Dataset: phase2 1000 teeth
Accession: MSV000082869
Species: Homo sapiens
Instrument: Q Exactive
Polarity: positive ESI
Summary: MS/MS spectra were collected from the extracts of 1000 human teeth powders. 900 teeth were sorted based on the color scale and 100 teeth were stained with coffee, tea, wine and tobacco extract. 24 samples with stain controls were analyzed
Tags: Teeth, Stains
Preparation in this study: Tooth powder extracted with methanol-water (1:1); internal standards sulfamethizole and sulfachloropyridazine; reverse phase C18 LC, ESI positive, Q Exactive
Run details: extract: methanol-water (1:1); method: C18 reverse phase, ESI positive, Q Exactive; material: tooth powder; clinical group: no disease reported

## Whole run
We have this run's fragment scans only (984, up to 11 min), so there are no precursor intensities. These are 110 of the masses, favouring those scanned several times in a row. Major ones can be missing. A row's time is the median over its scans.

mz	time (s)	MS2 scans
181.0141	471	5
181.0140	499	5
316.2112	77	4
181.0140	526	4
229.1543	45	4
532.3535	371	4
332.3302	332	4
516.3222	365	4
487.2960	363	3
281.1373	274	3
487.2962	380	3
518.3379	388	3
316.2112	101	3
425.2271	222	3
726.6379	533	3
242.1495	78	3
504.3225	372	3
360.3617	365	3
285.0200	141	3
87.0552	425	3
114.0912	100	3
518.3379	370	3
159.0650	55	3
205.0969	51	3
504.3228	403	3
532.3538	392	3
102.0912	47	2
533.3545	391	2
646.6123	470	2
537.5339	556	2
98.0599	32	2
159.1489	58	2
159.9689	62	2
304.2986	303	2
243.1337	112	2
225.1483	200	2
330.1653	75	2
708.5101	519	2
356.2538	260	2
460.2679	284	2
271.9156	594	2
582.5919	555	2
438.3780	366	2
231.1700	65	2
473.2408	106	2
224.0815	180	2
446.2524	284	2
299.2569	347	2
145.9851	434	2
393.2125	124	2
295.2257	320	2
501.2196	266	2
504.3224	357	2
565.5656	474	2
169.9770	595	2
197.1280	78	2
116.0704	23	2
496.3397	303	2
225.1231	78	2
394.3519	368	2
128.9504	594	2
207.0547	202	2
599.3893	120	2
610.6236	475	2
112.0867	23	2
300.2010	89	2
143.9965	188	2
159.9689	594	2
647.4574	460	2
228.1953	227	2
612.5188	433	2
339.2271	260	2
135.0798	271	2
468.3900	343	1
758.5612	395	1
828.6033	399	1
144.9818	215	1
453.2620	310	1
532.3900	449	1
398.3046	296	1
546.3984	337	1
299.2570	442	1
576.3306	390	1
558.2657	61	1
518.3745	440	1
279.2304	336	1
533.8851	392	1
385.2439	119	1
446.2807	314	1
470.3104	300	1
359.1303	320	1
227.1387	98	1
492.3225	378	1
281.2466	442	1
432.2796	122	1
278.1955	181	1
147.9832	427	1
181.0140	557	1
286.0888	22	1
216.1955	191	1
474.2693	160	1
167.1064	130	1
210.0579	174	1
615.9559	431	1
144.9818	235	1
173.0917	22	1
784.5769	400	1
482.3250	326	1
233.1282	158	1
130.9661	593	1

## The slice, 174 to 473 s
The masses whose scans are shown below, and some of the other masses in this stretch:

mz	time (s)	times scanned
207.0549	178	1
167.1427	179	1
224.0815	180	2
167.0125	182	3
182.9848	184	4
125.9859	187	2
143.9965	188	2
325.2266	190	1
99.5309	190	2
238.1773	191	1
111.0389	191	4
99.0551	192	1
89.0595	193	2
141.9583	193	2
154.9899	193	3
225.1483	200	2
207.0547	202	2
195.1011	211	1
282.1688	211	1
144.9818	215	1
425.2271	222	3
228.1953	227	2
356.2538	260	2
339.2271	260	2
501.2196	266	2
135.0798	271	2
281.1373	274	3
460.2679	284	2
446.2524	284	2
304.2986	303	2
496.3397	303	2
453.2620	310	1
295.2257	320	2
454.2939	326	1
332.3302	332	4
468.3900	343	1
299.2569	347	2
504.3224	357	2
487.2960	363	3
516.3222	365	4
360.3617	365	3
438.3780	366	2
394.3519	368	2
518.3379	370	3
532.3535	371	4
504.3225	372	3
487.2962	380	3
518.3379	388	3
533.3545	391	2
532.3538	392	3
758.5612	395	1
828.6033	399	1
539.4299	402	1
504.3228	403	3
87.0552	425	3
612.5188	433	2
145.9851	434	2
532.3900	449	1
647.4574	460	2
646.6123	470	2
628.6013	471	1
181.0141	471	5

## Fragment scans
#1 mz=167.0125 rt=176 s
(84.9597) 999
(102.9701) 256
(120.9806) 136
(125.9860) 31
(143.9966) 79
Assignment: Reads as inorganic or metal-containing ion.

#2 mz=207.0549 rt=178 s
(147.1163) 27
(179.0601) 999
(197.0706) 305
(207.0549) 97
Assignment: [M+H-H2O]+ of C13H8N2O2, probably phenazine-1-carboxylic acid, O=C(O)c1cccc2nc3ccccc3nc12.
Ranked candidates for C13H8N2O2 [M+H-H2O]+: 88% phenazine-1-carboxylic acid, O=C(O)c1cccc2nc3ccccc3nc12 | 12% not listed
Peaks: 207.0549 precursor | 179.0601 C12H7N2+ loss of CO

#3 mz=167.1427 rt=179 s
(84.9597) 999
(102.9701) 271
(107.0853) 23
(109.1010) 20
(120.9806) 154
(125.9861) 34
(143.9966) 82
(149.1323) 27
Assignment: Ion formula C11H19O+; adduct and structure open. A better scan would help confirm this. Much of the strong signal is not assigned to this ion.

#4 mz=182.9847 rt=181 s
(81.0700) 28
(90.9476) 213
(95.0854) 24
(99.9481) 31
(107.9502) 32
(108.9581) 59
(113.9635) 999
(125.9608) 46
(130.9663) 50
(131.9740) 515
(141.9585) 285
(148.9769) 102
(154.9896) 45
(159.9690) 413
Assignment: Reads as inorganic or metal-containing ion.

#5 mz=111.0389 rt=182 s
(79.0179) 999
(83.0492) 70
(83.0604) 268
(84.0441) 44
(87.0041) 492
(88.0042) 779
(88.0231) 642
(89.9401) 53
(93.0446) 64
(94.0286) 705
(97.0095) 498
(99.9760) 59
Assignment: Formula: undetermined. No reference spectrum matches.

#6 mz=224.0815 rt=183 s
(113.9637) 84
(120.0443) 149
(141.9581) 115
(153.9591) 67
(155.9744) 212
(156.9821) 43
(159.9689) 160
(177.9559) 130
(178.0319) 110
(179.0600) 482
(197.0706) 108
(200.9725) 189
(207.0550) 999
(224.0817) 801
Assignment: [M+H]+ of C13H9N3O; best candidate, uncertain: phenazine-1-carboxamide, NC(=O)c1cccc2nc3ccccc3nc12.
Ranked candidates for C13H9N3O [M+H]+: 65% phenazine-1-carboxamide, NC(=O)c1cccc2nc3ccccc3nc12 | 35% not listed
Peaks: 224.0817 precursor | 207.0550 C13H7N2O+ loss of NH3 | 197.0706 C12H9N2O+ loss of HCN | 179.0600 C12H7N2+ loss of CH3NO | 120.0443 C7H6NO+

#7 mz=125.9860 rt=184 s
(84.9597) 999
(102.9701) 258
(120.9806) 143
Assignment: Reads as calcium adduct ion (CaC3H4NO2+).

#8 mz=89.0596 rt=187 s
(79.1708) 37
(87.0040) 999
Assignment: Tentative composition C4H9O2+. A better scan would help confirm this.

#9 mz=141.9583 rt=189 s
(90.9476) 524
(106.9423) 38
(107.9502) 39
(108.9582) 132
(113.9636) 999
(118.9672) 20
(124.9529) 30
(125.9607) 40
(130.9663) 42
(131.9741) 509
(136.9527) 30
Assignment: Reads as inorganic or metal-containing ion.

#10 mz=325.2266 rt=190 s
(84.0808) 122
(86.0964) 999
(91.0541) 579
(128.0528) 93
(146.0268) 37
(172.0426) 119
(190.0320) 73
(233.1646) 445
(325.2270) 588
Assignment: [M]+ of C21H29N2O, probably Denatonium, CC[N+](CC)(CC(=O)Nc1c(C)cccc1C)Cc1ccccc1.
Ranked candidates for C21H29N2O [M]+: 90% Denatonium, CC[N+](CC)(CC(=O)Nc1c(C)cccc1C)Cc1ccccc1 | 10% not listed
Peaks: 325.2270 precursor | 233.1646 C14H21N2O+ loss of C7H8 | 91.0541 C7H7+ benzyl/tropylium | 86.0964 C5H12N+ | 84.0808 C5H10N+

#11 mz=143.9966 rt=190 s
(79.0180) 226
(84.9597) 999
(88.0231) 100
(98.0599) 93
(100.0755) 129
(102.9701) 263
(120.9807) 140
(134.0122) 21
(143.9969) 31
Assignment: Reads as calcium adduct ion (CaC3H6NO3+).

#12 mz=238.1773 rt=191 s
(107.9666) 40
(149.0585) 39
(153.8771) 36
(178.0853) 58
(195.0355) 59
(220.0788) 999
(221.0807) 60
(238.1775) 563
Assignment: Ion formula C12H25NNaO2+; adduct and structure open. This ion alone may not settle the call.

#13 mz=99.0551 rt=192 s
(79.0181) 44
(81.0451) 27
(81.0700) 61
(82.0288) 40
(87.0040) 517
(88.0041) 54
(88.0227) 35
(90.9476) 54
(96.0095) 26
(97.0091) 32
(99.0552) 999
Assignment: Ion formula C4H7N2O+; adduct and structure open. A better scan would help confirm this.

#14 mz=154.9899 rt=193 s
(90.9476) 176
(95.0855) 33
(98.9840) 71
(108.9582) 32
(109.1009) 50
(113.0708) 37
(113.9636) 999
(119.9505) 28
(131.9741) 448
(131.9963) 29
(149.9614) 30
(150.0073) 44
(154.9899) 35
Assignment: Reads as inorganic or metal-containing ion.

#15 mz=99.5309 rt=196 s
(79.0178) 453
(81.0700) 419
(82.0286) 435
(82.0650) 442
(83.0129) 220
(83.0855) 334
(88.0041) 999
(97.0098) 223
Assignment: Formula: undetermined. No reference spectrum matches.

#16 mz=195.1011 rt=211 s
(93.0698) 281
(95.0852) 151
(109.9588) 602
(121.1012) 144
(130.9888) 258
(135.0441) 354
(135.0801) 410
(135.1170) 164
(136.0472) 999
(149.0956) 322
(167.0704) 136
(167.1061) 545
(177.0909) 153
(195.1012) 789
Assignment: Likely formula C11H14O3 ([M+H]+, ion C11H15O3+).
Peaks: 195.1012 precursor | 177.0909 C11H13O2+ loss of H2O | 167.1061 C10H15O2+ loss of CO | 167.0704 C9H11O3+ loss of C2H4 | 149.0956 C10H13O+ loss of CH2O2 | 135.0801 C9H11O+ loss of C2H4O2 | 135.0441 C8H7O2+ loss of C3H8O | 121.1012 C9H13+ loss of C2H2O3 | 95.0852 C7H11+ | 93.0698 C7H9+

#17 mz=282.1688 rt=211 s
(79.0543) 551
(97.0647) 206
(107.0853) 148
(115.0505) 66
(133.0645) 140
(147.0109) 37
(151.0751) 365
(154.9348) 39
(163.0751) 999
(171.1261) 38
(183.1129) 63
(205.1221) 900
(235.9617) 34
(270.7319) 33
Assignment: Likely formula C15H20O4 ([M+NH4]+, ion C15H24NO4+).
Peaks: 205.1221 C13H17O2+ loss of C2H7NO2 | 163.0751 C10H11O2+ | 151.0751 C9H11O2+ | 133.0645 C9H9O+ | 107.0853 C8H11+ | 97.0647 C6H9O+ | 79.0543 C6H7+

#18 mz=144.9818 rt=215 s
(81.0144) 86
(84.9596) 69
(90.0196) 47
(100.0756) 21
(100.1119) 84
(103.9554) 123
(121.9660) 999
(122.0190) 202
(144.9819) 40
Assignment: Reads as inorganic or metal-containing ion.

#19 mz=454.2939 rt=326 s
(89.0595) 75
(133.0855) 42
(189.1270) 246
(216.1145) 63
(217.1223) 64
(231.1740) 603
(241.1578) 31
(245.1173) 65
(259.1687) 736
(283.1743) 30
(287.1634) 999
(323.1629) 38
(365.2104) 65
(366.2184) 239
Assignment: Ion formula C28H40NO4+; adduct and structure open.
Peaks: 366.2184 C24H30O3+• | 365.2104 C24H29O3+ loss of C4H11NO | 287.1634 C18H23O3+ | 259.1687 C17H23O2+ | 245.1173 C15H17O3+ | 231.1740 C16H23O+ | 217.1223 C14H17O2+ | 189.1270 C13H17O+

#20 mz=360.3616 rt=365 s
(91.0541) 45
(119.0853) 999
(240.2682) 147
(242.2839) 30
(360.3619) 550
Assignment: Ion formula C25H46N+; adduct and structure open.
Peaks: 360.3619 precursor | 240.2682 C16H34N+ | 119.0853 C9H11+ | 91.0541 C7H7+

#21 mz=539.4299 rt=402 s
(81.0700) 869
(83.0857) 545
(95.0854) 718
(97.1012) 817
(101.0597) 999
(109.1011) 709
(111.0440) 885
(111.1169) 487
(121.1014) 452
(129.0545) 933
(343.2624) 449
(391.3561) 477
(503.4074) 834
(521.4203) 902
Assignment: Tentative composition C32H59O6+. This ion alone may not settle the call.
Peaks: 521.4203 C32H57O5+ loss of H2O | 503.4074 C32H55O4+ loss of 2 H2O | 391.3561 C26H47O2+ | 129.0545 C6H9O3+ | 121.1014 C9H13+ | 111.1169 C8H15+ | 111.0440 C6H7O2+ | 109.1011 C8H13+ | 101.0597 C5H9O2+ | 97.1012 C7H13+ | 95.0854 C7H11+ | 83.0857 C6H11+ | 81.0700 C6H9+

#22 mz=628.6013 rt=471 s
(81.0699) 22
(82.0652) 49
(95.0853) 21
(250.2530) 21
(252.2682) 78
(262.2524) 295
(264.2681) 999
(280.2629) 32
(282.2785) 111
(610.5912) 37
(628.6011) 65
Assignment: The fragments point to ceramide: Cer 18:1;O2/24:2, C42H79NO3, [M+H-H2O]+.
Peaks: 628.6011 precursor | 282.2785 C18H36NO+ | 264.2681 C18H34N+ | 262.2524 C18H32N+ | 252.2682 C17H34N+ | 82.0652 C5H8N+

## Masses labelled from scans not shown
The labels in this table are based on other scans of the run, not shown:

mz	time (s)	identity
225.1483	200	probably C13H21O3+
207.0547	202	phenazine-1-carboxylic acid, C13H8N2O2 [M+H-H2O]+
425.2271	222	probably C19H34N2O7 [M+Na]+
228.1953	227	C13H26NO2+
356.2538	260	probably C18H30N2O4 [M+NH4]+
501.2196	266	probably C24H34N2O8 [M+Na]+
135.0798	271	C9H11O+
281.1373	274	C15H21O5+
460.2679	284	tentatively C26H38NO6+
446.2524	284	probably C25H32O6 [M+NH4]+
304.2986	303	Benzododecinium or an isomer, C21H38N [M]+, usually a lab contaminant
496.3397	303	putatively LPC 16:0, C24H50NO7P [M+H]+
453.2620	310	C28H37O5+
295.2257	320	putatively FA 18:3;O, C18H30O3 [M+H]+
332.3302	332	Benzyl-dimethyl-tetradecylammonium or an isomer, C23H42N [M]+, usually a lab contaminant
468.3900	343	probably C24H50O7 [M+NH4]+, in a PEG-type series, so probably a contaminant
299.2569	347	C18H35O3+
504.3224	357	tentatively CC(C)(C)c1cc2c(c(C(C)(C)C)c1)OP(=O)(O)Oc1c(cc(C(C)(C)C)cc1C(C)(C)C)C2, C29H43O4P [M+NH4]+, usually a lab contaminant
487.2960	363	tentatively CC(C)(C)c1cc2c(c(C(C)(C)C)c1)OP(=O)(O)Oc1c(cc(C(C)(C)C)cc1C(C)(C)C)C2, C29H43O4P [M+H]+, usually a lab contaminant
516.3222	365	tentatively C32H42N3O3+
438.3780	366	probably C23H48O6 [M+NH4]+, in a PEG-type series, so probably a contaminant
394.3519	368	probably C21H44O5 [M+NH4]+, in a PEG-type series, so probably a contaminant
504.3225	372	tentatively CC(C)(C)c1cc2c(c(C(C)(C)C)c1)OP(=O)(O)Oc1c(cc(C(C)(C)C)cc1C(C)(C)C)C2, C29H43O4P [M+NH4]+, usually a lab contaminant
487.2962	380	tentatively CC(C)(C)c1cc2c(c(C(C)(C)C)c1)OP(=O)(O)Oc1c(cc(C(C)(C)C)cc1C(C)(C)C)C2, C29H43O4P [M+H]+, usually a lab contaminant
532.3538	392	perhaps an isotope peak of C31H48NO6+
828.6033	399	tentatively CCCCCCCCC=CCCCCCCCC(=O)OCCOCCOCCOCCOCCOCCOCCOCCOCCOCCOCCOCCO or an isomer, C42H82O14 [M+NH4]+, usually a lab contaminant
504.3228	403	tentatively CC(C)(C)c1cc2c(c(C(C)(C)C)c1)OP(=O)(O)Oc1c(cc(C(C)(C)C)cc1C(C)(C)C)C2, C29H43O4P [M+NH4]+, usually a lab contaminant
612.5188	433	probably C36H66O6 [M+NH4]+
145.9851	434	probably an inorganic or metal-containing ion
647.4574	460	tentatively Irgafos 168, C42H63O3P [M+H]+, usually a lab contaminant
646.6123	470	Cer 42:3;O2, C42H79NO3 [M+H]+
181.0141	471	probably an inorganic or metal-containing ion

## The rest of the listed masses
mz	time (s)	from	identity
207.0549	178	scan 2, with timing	likely phenazine-1-carboxylic acid, C13H8N2O2 [M+H-H2O]+, though it may just be [M+H-NH3]+ of the molecule that gives 224.0815 (tentatively phenazine-1-carboxamide)
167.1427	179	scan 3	probably C11H19O+ (the spectrum may be mixed)
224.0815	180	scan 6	tentatively phenazine-1-carboxamide, C13H9N3O [M+H]+
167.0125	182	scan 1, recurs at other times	probably an inorganic or metal-containing ion (perhaps background, or a peak's tail)
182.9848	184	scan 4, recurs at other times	probably an inorganic or metal-containing ion (perhaps background, or a peak's tail)
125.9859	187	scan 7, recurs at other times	probably a calcium adduct ion (perhaps background, or a peak's tail)
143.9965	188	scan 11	probably a calcium adduct ion
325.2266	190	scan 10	likely Denatonium, C21H29N2O [M]+, usually a lab contaminant
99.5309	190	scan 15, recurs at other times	no label (perhaps background, or a peak's tail)
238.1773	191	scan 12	probably C12H25NNaO2+
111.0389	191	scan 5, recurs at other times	no label (perhaps background, or a peak's tail)
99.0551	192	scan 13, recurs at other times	probably C4H7N2O+ (perhaps background, or a peak's tail)
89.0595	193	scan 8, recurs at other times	tentatively C4H9O2+ (perhaps background, or a peak's tail)
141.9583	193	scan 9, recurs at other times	probably an inorganic or metal-containing ion (perhaps background, or a peak's tail)
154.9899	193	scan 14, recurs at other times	probably an inorganic or metal-containing ion (perhaps background, or a peak's tail)
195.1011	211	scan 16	probably C11H14O3 [M+H]+
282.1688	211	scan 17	probably C15H20O4 [M+NH4]+
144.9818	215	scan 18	probably an inorganic or metal-containing ion
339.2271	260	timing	probably [M+H]+ of the molecule that gives 356.2538 (C18H30N2O4)
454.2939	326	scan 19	C28H40NO4+
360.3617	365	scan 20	C25H46N+
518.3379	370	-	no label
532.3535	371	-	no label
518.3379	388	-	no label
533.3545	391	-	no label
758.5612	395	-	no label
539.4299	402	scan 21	tentatively C32H59O6+
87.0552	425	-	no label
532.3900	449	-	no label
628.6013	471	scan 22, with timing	probably [M+H-H2O]+ of the molecule that gives 646.6123 (Cer 42:3;O2)

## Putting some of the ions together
- At 260 s, 2 masses probably come from one molecule, C18H30N2O4: 356.2538 [M+NH4]+ and 339.2271 [M+H]+.
- At 470 s, 2 masses probably come from one molecule, Cer 42:3;O2 (C42H79NO3): 646.6123 [M+H]+ and 628.6013 [M+H-H2O]+.